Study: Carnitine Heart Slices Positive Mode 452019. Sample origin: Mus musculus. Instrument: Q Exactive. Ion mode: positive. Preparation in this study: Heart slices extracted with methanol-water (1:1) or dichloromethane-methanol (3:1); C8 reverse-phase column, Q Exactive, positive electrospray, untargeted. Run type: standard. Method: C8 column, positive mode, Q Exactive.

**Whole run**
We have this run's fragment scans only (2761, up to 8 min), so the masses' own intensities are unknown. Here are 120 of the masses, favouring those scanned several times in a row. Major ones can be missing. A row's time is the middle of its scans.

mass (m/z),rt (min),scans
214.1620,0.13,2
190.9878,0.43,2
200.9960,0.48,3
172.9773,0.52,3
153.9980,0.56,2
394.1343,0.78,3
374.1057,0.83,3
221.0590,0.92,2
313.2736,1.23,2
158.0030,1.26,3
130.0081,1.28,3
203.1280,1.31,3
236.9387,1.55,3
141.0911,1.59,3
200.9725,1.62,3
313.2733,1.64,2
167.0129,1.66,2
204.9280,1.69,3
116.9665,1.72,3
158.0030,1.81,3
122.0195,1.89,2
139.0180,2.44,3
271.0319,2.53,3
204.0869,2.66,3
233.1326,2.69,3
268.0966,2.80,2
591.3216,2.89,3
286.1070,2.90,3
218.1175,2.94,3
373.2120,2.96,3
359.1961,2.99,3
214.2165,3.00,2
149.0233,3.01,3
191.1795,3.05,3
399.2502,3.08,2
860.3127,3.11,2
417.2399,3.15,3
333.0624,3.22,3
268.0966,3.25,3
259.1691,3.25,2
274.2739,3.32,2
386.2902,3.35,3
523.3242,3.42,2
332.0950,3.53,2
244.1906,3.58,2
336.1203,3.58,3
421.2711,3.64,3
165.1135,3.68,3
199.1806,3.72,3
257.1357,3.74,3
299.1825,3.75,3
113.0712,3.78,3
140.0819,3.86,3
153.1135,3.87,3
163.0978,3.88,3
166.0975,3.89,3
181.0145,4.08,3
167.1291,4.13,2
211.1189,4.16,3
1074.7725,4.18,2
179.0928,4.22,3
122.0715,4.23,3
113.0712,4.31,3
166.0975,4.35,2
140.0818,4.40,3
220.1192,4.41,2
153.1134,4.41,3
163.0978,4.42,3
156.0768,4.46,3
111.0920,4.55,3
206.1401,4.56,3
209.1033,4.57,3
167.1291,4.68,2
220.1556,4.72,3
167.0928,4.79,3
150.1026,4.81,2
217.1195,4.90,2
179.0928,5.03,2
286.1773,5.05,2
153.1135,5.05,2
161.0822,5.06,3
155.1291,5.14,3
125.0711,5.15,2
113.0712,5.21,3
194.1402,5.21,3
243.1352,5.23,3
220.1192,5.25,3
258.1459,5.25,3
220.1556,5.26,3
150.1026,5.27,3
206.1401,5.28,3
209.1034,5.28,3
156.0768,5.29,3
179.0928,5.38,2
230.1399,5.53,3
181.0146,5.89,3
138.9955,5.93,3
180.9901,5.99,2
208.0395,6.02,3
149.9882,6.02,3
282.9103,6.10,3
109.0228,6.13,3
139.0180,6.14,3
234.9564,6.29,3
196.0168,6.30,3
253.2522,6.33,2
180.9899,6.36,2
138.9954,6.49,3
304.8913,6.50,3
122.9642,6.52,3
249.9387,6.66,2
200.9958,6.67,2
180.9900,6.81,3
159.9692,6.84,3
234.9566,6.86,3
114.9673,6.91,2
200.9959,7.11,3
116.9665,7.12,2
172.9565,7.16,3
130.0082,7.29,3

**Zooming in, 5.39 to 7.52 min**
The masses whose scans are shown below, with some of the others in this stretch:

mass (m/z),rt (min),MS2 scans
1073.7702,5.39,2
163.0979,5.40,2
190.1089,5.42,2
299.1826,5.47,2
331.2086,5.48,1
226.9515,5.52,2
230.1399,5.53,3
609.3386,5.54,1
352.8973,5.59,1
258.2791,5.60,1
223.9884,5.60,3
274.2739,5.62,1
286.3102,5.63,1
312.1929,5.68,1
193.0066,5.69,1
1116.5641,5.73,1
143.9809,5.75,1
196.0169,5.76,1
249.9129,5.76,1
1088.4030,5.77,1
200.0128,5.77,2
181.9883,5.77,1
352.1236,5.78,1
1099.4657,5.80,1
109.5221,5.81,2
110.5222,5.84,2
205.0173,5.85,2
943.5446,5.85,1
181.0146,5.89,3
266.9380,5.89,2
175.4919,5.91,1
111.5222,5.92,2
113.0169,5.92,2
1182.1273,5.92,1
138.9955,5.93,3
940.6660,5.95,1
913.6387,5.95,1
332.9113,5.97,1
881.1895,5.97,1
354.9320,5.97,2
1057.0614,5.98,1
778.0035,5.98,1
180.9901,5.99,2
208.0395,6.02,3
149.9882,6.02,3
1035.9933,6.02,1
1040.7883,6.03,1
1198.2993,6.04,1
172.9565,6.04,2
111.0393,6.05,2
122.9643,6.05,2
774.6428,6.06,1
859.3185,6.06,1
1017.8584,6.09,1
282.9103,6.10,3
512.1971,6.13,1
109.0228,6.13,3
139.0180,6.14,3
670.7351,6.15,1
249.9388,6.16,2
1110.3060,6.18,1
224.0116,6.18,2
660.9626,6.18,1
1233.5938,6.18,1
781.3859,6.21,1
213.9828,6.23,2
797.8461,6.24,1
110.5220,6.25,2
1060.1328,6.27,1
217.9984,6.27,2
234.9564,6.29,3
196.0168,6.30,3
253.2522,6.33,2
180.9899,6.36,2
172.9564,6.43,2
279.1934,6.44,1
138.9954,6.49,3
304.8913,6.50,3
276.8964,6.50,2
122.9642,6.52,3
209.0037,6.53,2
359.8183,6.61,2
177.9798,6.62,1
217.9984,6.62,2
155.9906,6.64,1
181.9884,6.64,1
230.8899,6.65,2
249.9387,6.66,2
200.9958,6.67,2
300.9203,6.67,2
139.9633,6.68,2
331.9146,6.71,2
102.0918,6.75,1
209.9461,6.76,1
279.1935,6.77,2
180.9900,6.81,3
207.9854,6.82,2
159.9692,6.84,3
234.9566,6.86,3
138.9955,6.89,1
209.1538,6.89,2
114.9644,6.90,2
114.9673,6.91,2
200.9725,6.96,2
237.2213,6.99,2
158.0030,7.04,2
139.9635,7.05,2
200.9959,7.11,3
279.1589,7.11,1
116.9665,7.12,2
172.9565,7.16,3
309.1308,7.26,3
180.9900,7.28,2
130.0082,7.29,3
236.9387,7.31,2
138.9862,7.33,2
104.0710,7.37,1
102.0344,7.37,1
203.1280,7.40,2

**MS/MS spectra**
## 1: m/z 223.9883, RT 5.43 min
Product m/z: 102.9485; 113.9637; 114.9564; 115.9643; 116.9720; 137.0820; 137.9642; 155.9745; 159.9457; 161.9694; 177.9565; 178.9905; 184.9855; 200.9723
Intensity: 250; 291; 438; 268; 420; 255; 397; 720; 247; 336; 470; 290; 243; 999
Reads as inorganic or metal-containing ion. (p = 0.65)

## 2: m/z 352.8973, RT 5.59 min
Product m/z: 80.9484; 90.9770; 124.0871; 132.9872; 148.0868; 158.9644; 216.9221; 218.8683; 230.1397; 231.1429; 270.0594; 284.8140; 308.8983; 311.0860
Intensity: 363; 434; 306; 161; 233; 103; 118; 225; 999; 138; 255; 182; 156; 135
Reads as inorganic or metal-containing ion. (p = 0.80)

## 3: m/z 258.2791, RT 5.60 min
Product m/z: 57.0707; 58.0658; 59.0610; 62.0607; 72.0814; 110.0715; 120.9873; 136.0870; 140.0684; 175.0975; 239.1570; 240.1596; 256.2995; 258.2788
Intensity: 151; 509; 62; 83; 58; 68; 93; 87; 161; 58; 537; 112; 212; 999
Assigned product ions: 72.0814 C4H10N+, 62.0607 C2H8NO+, 58.0658 C3H8N+, 57.0707 C4H9+. Tentative composition C16H36NO+.

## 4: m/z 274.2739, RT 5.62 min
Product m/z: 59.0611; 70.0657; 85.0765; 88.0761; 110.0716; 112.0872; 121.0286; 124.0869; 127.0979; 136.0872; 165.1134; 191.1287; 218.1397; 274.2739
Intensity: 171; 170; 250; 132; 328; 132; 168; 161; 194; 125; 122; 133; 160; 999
Assigned product ions: 88.0761 C4H10NO+, 70.0657 C4H8N+. Tentative composition C16H36NO2+.

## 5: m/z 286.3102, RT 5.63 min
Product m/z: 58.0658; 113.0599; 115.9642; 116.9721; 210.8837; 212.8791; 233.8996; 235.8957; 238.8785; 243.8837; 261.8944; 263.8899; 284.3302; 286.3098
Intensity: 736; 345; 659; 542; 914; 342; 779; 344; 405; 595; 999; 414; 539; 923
No annotation.

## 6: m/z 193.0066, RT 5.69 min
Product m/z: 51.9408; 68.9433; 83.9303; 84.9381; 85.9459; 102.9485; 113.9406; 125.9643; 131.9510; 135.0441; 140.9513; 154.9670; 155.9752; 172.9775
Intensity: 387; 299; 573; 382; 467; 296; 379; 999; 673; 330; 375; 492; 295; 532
Reads as inorganic or metal-containing ion. (p = 0.80)

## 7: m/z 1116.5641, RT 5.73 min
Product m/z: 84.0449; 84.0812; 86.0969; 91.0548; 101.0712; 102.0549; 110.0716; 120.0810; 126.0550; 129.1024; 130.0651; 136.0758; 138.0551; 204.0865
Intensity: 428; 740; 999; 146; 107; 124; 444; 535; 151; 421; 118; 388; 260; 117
By mass alone: 120.0810 C8H10N+, 110.0716 C5H8N3+, 86.0969 C5H12N+, 84.0812 C5H10N+, 84.0449 C4H6NO+. Often a marker: 120.0810 (phenylalanine immonium), 110.0716 (histidine immonium), 86.0969 (leucine or isoleucine immonium); isomers are possible.

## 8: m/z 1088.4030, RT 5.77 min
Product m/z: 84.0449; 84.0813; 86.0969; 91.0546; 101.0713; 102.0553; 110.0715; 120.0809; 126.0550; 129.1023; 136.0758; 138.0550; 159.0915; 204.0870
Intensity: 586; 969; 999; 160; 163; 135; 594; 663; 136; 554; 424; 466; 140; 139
By mass alone: 120.0809 C8H10N+, 110.0715 C5H8N3+, 86.0969 C5H12N+, 84.0813 C5H10N+, 84.0449 C4H6NO+. Often a marker: 120.0809 (phenylalanine immonium), 110.0715 (histidine immonium), 86.0969 (leucine or isoleucine immonium); isomers are possible.

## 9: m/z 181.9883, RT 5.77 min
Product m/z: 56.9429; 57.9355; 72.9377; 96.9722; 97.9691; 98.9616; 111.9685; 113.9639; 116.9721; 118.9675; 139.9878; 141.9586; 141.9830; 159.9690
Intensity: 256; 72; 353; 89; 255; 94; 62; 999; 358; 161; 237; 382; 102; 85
Reads as inorganic or metal-containing ion. (p = 0.80)

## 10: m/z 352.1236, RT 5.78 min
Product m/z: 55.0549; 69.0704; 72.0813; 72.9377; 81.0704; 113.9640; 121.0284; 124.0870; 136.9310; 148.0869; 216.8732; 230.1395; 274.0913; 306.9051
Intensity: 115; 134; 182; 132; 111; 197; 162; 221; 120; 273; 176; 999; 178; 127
Peaks explained: 230.1395 C11H20NO4+, 121.0284 C7H5O2+, 72.0813 C4H10N+. Likely formula C13H21NO10 ([M+H]+, ion C13H22NO10+). (p = 0.74)

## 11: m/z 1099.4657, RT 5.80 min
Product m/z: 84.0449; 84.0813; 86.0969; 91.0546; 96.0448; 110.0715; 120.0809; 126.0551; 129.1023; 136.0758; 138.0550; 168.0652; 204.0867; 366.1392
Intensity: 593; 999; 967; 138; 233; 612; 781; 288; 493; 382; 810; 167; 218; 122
Fragments: 138.0550 C7H8NO2+, 120.0809 C8H10N+, 110.0715 C5H8N3+, 86.0969 C5H12N+, 84.0813 C5H10N+, 84.0449 C4H6NO+. Tentative composition C52H67N12O13S+. (p = 0.64)

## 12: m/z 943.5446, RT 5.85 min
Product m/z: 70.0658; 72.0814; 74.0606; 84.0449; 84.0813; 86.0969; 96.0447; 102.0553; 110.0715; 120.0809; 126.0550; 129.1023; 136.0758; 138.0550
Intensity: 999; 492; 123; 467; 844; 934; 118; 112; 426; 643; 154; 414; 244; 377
By mass alone: 120.0809 C8H10N+, 86.0969 C5H12N+, 84.0813 C5H10N+, 84.0449 C4H6NO+, 72.0814 C4H10N+. Often a marker: 120.0809 (phenylalanine immonium), 86.0969 (leucine or isoleucine immonium), 84.0813 (lysine or pipecolate immonium); isomers are possible.

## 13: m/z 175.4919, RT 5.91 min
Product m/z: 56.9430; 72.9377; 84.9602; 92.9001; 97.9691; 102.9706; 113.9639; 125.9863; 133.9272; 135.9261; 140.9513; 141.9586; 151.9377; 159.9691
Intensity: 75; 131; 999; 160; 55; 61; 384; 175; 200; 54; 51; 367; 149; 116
Reads as inorganic or metal-containing ion. (p = 0.80)

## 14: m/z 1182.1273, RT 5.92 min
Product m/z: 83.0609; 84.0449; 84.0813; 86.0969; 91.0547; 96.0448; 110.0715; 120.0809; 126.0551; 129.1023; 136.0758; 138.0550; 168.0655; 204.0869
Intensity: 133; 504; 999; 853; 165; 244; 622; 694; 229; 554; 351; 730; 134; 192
By mass alone: 138.0550 C7H8NO2+, 120.0809 C8H10N+, 110.0715 C5H8N3+, 86.0969 C5H12N+, 84.0813 C5H10N+. Often a marker: 120.0809 (phenylalanine immonium), 110.0715 (histidine immonium), 86.0969 (leucine or isoleucine immonium); isomers are possible.

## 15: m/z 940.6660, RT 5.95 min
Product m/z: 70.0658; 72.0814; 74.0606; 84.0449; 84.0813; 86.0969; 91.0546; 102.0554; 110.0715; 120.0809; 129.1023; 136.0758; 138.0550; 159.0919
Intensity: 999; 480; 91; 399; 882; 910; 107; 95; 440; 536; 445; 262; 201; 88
By mass alone: 129.1023 C6H13N2O+, 120.0809 C8H10N+, 86.0969 C5H12N+, 84.0813 C5H10N+, 72.0814 C4H10N+. Often a marker: 120.0809 (phenylalanine immonium), 86.0969 (leucine or isoleucine immonium), 84.0813 (lysine or pipecolate immonium); isomers are possible.

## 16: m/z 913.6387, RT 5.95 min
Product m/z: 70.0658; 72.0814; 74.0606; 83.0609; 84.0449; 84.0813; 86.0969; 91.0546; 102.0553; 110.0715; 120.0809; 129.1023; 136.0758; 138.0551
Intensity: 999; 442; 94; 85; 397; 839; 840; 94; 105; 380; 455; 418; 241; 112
By mass alone: 129.1023 C6H13N2O+, 120.0809 C8H10N+, 86.0969 C5H12N+, 84.0813 C5H10N+, 72.0814 C4H10N+. Often a marker: 120.0809 (phenylalanine immonium), 86.0969 (leucine or isoleucine immonium), 84.0813 (lysine or pipecolate immonium); isomers are possible.

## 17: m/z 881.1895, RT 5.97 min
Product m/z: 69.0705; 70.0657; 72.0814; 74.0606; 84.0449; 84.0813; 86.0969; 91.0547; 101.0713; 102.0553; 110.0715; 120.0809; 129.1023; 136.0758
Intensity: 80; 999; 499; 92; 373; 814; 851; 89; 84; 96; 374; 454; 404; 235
By mass alone: 120.0809 C8H10N+, 86.0969 C5H12N+, 84.0813 C5H10N+, 72.0814 C4H10N+, 70.0657 C4H8N+. Often a marker: 120.0809 (phenylalanine immonium), 86.0969 (leucine or isoleucine immonium), 84.0813 (lysine or pipecolate immonium); isomers are possible.

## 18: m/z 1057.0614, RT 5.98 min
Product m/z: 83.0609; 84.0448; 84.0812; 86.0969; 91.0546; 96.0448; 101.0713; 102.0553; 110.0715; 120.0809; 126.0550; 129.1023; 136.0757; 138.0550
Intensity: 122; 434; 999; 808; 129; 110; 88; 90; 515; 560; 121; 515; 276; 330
By mass alone: 129.1023 C6H13N2O+, 120.0809 C8H10N+, 110.0715 C5H8N3+, 86.0969 C5H12N+, 84.0812 C5H10N+. Often a marker: 120.0809 (phenylalanine immonium), 110.0715 (histidine immonium), 86.0969 (leucine or isoleucine immonium); isomers are possible.

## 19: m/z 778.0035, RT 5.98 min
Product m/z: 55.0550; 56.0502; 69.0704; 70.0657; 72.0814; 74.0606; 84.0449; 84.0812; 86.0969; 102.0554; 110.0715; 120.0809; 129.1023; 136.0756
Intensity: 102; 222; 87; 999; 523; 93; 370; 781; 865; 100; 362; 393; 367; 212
By mass alone: 120.0809 C8H10N+, 86.0969 C5H12N+, 84.0812 C5H10N+, 72.0814 C4H10N+, 70.0657 C4H8N+. Often a marker: 120.0809 (phenylalanine immonium), 86.0969 (leucine or isoleucine immonium), 84.0812 (lysine or pipecolate immonium); isomers are possible.

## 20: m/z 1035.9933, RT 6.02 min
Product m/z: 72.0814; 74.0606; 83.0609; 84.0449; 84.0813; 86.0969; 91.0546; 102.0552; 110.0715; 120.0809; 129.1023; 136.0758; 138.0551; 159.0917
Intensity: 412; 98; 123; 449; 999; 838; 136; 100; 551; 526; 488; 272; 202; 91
By mass alone: 129.1023 C6H13N2O+, 120.0809 C8H10N+, 110.0715 C5H8N3+, 86.0969 C5H12N+, 84.0813 C5H10N+. Often a marker: 120.0809 (phenylalanine immonium), 110.0715 (histidine immonium), 86.0969 (leucine or isoleucine immonium); isomers are possible.

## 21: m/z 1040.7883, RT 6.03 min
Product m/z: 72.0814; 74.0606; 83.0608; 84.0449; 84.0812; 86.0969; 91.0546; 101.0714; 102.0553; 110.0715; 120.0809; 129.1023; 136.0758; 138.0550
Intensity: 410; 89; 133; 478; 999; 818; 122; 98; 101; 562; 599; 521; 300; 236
By mass alone: 129.1023 C6H13N2O+, 120.0809 C8H10N+, 110.0715 C5H8N3+, 86.0969 C5H12N+, 84.0812 C5H10N+. Often a marker: 120.0809 (phenylalanine immonium), 110.0715 (histidine immonium), 86.0969 (leucine or isoleucine immonium); isomers are possible.

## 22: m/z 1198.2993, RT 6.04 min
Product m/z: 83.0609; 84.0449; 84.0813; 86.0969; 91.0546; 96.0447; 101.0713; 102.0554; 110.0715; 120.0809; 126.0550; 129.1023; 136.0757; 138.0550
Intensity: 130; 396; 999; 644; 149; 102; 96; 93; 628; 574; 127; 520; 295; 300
By mass alone: 129.1023 C6H13N2O+, 120.0809 C8H10N+, 110.0715 C5H8N3+, 86.0969 C5H12N+, 84.0813 C5H10N+. Often a marker: 120.0809 (phenylalanine immonium), 110.0715 (histidine immonium), 86.0969 (leucine or isoleucine immonium); isomers are possible.

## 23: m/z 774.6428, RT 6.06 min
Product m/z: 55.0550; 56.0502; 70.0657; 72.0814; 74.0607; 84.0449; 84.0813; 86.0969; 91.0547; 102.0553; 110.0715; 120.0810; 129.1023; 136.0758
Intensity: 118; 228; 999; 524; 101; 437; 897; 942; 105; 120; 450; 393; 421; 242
By mass alone: 110.0715 C5H8N3+, 86.0969 C5H12N+, 84.0813 C5H10N+, 72.0814 C4H10N+, 70.0657 C4H8N+. Often a marker: 110.0715 (histidine immonium), 86.0969 (leucine or isoleucine immonium), 84.0813 (lysine or pipecolate immonium); isomers are possible.

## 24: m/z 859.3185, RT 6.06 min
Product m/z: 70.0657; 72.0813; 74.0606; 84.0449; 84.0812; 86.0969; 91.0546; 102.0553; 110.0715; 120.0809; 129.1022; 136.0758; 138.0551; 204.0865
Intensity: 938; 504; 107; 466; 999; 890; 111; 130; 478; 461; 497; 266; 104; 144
By mass alone: 129.1022 C6H13N2O+, 86.0969 C5H12N+, 84.0812 C5H10N+, 72.0813 C4H10N+, 70.0657 C4H8N+. Often a marker: 86.0969 (leucine or isoleucine immonium), 84.0812 (lysine or pipecolate immonium), 70.0657 (proline immonium); isomers are possible.

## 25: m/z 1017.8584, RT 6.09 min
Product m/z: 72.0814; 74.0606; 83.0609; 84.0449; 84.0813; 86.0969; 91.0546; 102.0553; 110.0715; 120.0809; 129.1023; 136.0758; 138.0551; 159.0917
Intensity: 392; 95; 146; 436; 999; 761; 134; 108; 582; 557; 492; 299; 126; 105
By mass alone: 129.1023 C6H13N2O+, 120.0809 C8H10N+, 110.0715 C5H8N3+, 86.0969 C5H12N+, 84.0813 C5H10N+. Often a marker: 120.0809 (phenylalanine immonium), 110.0715 (histidine immonium), 86.0969 (leucine or isoleucine immonium); isomers are possible.

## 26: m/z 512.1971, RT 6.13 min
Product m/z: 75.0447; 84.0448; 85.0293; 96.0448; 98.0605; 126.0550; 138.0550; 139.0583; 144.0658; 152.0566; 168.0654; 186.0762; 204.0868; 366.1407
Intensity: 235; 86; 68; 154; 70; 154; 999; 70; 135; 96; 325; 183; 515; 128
Peaks explained: 204.0868 C8H14NO5+, 168.0654 C8H10NO3+, 138.0550 C7H8NO2+, 75.0447 C3H7O2+. Tentatively globo-H, CC(=O)NC1C(O)OC(CO)C(O)C1OC1OC(CO)C(O)C(O)C1OC1OC(C)C(O)C(O)C1O or a related isomer (C20H35NO15, [M+H-H2O]+). (p = 0.52). Likely class: Organooxygen compounds.
Structure candidates for C20H35NO15 [M+H-H2O]+, most likely first:
  globo-H, CC(=O)NC1C(O)OC(CO)C(O)C1OC1OC(CO)C(O)C(O)C1OC1OC(C)C(O)C(O)C1O (0.31)
  Glycan Le-X Trisaccharide, CC(=O)NC1C(O)OC(CO)C(OC2OC(CO)C(O)C(O)C2O)C1OC1OC(C)C(O)C(O)C1O (0.08)
  Glycan Le-A Trisaccharide, CC(=O)NC1C(O)OC(CO)C(OC2OC(C)C(O)C(O)C2O)C1OC1OC(CO)C(O)C(O)C1O (0.06)
  not listed (0.55)

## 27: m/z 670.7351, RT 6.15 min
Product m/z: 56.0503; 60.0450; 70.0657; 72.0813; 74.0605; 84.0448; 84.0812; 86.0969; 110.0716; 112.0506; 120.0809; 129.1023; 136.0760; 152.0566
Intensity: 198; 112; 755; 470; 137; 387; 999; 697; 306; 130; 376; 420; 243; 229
By mass alone: 129.1023 C6H13N2O+, 86.0969 C5H12N+, 84.0812 C5H10N+, 72.0813 C4H10N+, 70.0657 C4H8N+. Often a marker: 86.0969 (leucine or isoleucine immonium), 84.0812 (lysine or pipecolate immonium), 70.0657 (proline immonium); isomers are possible.

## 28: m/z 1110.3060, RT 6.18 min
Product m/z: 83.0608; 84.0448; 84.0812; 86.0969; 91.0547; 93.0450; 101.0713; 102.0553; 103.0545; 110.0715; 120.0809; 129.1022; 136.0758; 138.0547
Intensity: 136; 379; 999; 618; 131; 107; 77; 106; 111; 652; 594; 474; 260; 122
By mass alone: 129.1022 C6H13N2O+, 120.0809 C8H10N+, 110.0715 C5H8N3+, 86.0969 C5H12N+, 84.0812 C5H10N+. Often a marker: 120.0809 (phenylalanine immonium), 110.0715 (histidine immonium), 86.0969 (leucine or isoleucine immonium); isomers are possible.

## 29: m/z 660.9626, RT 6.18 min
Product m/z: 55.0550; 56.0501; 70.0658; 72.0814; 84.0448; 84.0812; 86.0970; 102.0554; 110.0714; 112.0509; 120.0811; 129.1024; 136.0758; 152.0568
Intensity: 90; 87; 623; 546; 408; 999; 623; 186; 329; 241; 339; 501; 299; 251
By mass alone: 129.1024 C6H13N2O+, 86.0970 C5H12N+, 84.0812 C5H10N+, 84.0448 C4H6NO+, 72.0814 C4H10N+. Often a marker: 86.0970 (leucine or isoleucine immonium), 84.0812 (lysine or pipecolate immonium), 84.0448 (glutamate or glutamine fragment); isomers are possible.

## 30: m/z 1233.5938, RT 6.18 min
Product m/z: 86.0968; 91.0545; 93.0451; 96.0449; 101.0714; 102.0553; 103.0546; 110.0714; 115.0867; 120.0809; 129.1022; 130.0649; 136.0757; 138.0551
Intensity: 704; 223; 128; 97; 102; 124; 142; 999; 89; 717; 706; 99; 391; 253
By mass alone: 136.0757 C8H10NO+, 129.1022 C6H13N2O+, 120.0809 C8H10N+, 110.0714 C5H8N3+, 86.0968 C5H12N+. Often a marker: 136.0757 (tyrosine immonium), 120.0809 (phenylalanine immonium), 110.0714 (histidine immonium); isomers are possible.

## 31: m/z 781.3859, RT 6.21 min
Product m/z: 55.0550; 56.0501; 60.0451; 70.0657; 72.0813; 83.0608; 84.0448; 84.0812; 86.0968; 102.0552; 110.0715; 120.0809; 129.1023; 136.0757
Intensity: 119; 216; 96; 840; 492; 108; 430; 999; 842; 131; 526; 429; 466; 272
By mass alone: 110.0715 C5H8N3+, 86.0968 C5H12N+, 84.0812 C5H10N+, 72.0813 C4H10N+, 70.0657 C4H8N+. Often a marker: 110.0715 (histidine immonium), 86.0968 (leucine or isoleucine immonium), 84.0812 (lysine or pipecolate immonium); isomers are possible.

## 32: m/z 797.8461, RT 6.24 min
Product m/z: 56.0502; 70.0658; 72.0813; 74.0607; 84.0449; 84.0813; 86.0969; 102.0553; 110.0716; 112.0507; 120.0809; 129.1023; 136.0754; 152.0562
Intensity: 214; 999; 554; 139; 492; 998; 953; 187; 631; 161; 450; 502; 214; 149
By mass alone: 129.1023 C6H13N2O+, 110.0716 C5H8N3+, 86.0969 C5H12N+, 84.0813 C5H10N+, 72.0813 C4H10N+. Often a marker: 110.0716 (histidine immonium), 86.0969 (leucine or isoleucine immonium), 84.0813 (lysine or pipecolate immonium); isomers are possible.

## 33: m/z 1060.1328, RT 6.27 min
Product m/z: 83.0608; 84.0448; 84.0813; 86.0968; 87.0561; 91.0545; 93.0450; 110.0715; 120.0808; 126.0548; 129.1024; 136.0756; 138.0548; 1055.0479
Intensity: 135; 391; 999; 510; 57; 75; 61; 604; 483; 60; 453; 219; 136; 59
By mass alone: 129.1024 C6H13N2O+, 120.0808 C8H10N+, 110.0715 C5H8N3+, 86.0968 C5H12N+, 84.0813 C5H10N+. Often a marker: 120.0808 (phenylalanine immonium), 110.0715 (histidine immonium), 86.0968 (leucine or isoleucine immonium); isomers are possible.

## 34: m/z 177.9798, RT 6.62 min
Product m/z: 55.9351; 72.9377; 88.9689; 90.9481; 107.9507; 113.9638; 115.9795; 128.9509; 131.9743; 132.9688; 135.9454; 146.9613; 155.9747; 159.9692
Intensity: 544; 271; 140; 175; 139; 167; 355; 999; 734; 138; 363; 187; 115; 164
Reads as inorganic or metal-containing ion. (p = 0.80)

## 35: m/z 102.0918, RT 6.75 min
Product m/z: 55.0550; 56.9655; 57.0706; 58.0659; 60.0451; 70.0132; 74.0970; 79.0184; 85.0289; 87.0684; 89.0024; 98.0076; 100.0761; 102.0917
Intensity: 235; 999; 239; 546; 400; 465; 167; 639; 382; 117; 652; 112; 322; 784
Fragments: 60.0451 C2H6NO+, 58.0659 C3H8N+, 57.0706 C4H9+, 55.0550 C4H7+. Tentative composition C5H12NO+.

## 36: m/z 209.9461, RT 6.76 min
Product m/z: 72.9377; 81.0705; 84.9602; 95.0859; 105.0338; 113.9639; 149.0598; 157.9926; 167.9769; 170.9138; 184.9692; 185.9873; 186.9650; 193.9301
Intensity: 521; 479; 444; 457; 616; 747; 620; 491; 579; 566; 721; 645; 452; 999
Reads as inorganic or metal-containing ion. (p = 0.80)

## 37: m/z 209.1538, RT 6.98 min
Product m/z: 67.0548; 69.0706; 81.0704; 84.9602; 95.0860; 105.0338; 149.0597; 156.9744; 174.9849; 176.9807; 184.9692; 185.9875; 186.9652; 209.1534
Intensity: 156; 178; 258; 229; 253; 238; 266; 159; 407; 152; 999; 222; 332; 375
Tentative composition C13H21O2+. Another ion of the same compound would help confirm this. Much of the strong signal is not assigned to this ion.

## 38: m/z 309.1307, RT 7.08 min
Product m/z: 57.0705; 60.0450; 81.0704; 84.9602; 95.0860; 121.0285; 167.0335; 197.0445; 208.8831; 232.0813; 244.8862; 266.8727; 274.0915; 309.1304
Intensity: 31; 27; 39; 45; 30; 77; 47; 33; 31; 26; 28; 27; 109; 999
Tentative composition C14H22NaO6+. Another ion of the same compound would help confirm this.

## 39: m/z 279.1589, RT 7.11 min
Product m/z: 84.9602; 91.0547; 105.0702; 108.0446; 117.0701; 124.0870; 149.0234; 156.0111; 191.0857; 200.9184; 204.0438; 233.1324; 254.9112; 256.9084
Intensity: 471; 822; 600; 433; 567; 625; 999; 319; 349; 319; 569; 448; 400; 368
By mass alone: 124.0870 C6H10N3+, 117.0701 C9H9+, 105.0702 C8H9+, 91.0547 C7H7+. Often a marker: 91.0547 (benzyl or tropylium); isomers are possible.

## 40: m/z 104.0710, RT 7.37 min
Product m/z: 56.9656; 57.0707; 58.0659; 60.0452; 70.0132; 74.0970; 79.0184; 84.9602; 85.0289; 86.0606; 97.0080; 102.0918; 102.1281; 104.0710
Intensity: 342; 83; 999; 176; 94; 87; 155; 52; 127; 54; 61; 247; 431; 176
Assigned ions: 60.0452 C2H6NO+, 58.0659 C3H8N+. Tentative composition C4H10NO2+.

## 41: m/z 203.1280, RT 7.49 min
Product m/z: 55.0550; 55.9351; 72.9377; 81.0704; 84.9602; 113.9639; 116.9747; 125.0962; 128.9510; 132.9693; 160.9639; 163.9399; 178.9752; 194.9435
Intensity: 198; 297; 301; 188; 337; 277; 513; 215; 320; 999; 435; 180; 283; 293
Tentative composition C10H19O4+. The call may need more than this one scan. Much of the strong signal is not assigned to this ion.

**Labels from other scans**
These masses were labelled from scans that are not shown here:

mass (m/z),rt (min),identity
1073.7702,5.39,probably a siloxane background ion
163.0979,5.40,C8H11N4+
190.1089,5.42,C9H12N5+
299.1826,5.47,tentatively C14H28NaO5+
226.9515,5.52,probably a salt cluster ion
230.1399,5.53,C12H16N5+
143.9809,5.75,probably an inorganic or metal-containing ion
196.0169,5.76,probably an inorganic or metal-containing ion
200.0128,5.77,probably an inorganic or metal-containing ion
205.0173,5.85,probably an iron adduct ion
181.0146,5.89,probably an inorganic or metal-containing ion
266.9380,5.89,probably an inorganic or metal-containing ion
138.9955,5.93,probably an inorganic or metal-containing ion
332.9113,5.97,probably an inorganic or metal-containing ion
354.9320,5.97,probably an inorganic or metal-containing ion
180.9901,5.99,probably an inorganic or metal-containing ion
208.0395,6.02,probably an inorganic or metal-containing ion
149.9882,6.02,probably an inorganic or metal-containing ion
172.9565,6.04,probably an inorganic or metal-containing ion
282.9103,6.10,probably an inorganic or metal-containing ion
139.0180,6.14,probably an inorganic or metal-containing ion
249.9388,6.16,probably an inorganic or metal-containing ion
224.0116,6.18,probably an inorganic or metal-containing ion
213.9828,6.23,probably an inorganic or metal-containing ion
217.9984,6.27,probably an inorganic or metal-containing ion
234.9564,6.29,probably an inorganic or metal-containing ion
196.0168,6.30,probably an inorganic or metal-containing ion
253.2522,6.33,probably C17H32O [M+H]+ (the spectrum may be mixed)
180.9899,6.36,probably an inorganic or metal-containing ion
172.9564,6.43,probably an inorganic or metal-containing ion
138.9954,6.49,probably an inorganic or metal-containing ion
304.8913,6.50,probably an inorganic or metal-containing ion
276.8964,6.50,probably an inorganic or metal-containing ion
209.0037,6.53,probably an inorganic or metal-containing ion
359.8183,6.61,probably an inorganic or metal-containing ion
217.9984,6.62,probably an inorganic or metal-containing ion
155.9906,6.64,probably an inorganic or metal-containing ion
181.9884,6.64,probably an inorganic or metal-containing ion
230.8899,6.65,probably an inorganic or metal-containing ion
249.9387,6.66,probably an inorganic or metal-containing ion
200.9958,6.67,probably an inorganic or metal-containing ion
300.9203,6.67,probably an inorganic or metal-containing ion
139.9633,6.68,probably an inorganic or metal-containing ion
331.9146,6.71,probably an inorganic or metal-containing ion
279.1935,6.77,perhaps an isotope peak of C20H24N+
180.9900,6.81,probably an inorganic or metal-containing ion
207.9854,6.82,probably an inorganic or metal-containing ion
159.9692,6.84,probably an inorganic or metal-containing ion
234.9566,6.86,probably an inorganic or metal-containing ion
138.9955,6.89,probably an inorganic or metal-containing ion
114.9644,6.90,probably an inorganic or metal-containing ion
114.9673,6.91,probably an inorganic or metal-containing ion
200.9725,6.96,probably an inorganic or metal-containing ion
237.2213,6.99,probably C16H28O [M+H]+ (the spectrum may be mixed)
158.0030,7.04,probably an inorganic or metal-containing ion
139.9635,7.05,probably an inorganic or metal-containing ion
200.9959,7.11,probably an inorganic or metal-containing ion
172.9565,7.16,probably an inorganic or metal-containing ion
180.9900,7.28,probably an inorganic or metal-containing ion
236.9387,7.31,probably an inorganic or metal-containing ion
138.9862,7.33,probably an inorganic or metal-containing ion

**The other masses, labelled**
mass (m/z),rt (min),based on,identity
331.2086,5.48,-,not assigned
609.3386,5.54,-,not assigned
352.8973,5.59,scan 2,probably an inorganic or metal-containing ion
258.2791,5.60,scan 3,tentatively C16H36NO+
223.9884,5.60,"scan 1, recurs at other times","probably an inorganic or metal-containing ion (perhaps background, or a peak's tail)"
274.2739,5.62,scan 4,tentatively C16H36NO2+
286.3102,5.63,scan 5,not assigned
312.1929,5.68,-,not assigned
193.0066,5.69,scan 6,probably an inorganic or metal-containing ion
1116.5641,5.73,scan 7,not assigned
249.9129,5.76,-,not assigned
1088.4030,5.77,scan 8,not assigned
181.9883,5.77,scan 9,probably an inorganic or metal-containing ion
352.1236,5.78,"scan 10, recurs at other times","probably C13H21NO10 [M+H]+ (perhaps background, or a peak's tail)"
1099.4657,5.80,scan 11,tentatively C52H67N12O13S+
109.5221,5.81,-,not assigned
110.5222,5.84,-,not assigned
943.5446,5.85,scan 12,not assigned
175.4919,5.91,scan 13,probably an inorganic or metal-containing ion
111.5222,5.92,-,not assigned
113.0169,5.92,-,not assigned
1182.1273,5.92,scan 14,not assigned
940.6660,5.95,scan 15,not assigned
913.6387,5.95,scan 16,not assigned
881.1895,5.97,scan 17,not assigned
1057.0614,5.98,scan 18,not assigned
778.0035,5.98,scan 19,not assigned
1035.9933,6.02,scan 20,not assigned
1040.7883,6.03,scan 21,not assigned
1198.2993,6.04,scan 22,not assigned
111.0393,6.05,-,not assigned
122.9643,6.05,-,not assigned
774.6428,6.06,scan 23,not assigned
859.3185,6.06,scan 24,not assigned
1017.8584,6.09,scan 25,not assigned
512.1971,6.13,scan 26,"tentatively globo-H or an isomer, C20H35NO15 [M+H-H2O]+"
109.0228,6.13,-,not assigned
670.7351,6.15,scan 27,not assigned
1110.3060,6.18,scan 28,not assigned
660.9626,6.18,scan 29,not assigned
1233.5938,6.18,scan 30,not assigned
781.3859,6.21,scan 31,not assigned
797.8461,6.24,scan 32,not assigned
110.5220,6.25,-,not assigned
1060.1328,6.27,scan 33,not assigned
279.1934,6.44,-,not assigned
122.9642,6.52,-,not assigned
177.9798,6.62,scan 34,probably an inorganic or metal-containing ion
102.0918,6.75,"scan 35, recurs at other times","tentatively C5H12NO+ (perhaps background, or a peak's tail)"
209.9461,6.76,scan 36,probably an inorganic or metal-containing ion
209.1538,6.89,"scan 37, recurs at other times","tentatively C13H21O2+ (the spectrum may be mixed) (perhaps background, or a peak's tail)"
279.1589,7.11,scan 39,not assigned
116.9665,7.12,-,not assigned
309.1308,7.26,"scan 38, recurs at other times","tentatively C14H22NaO6+ (perhaps background, or a peak's tail)"
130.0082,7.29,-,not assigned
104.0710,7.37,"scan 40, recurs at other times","tentatively C4H10NO2+ (perhaps background, or a peak's tail)"
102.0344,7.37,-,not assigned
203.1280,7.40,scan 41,tentatively C10H19O4+ (the spectrum may be mixed)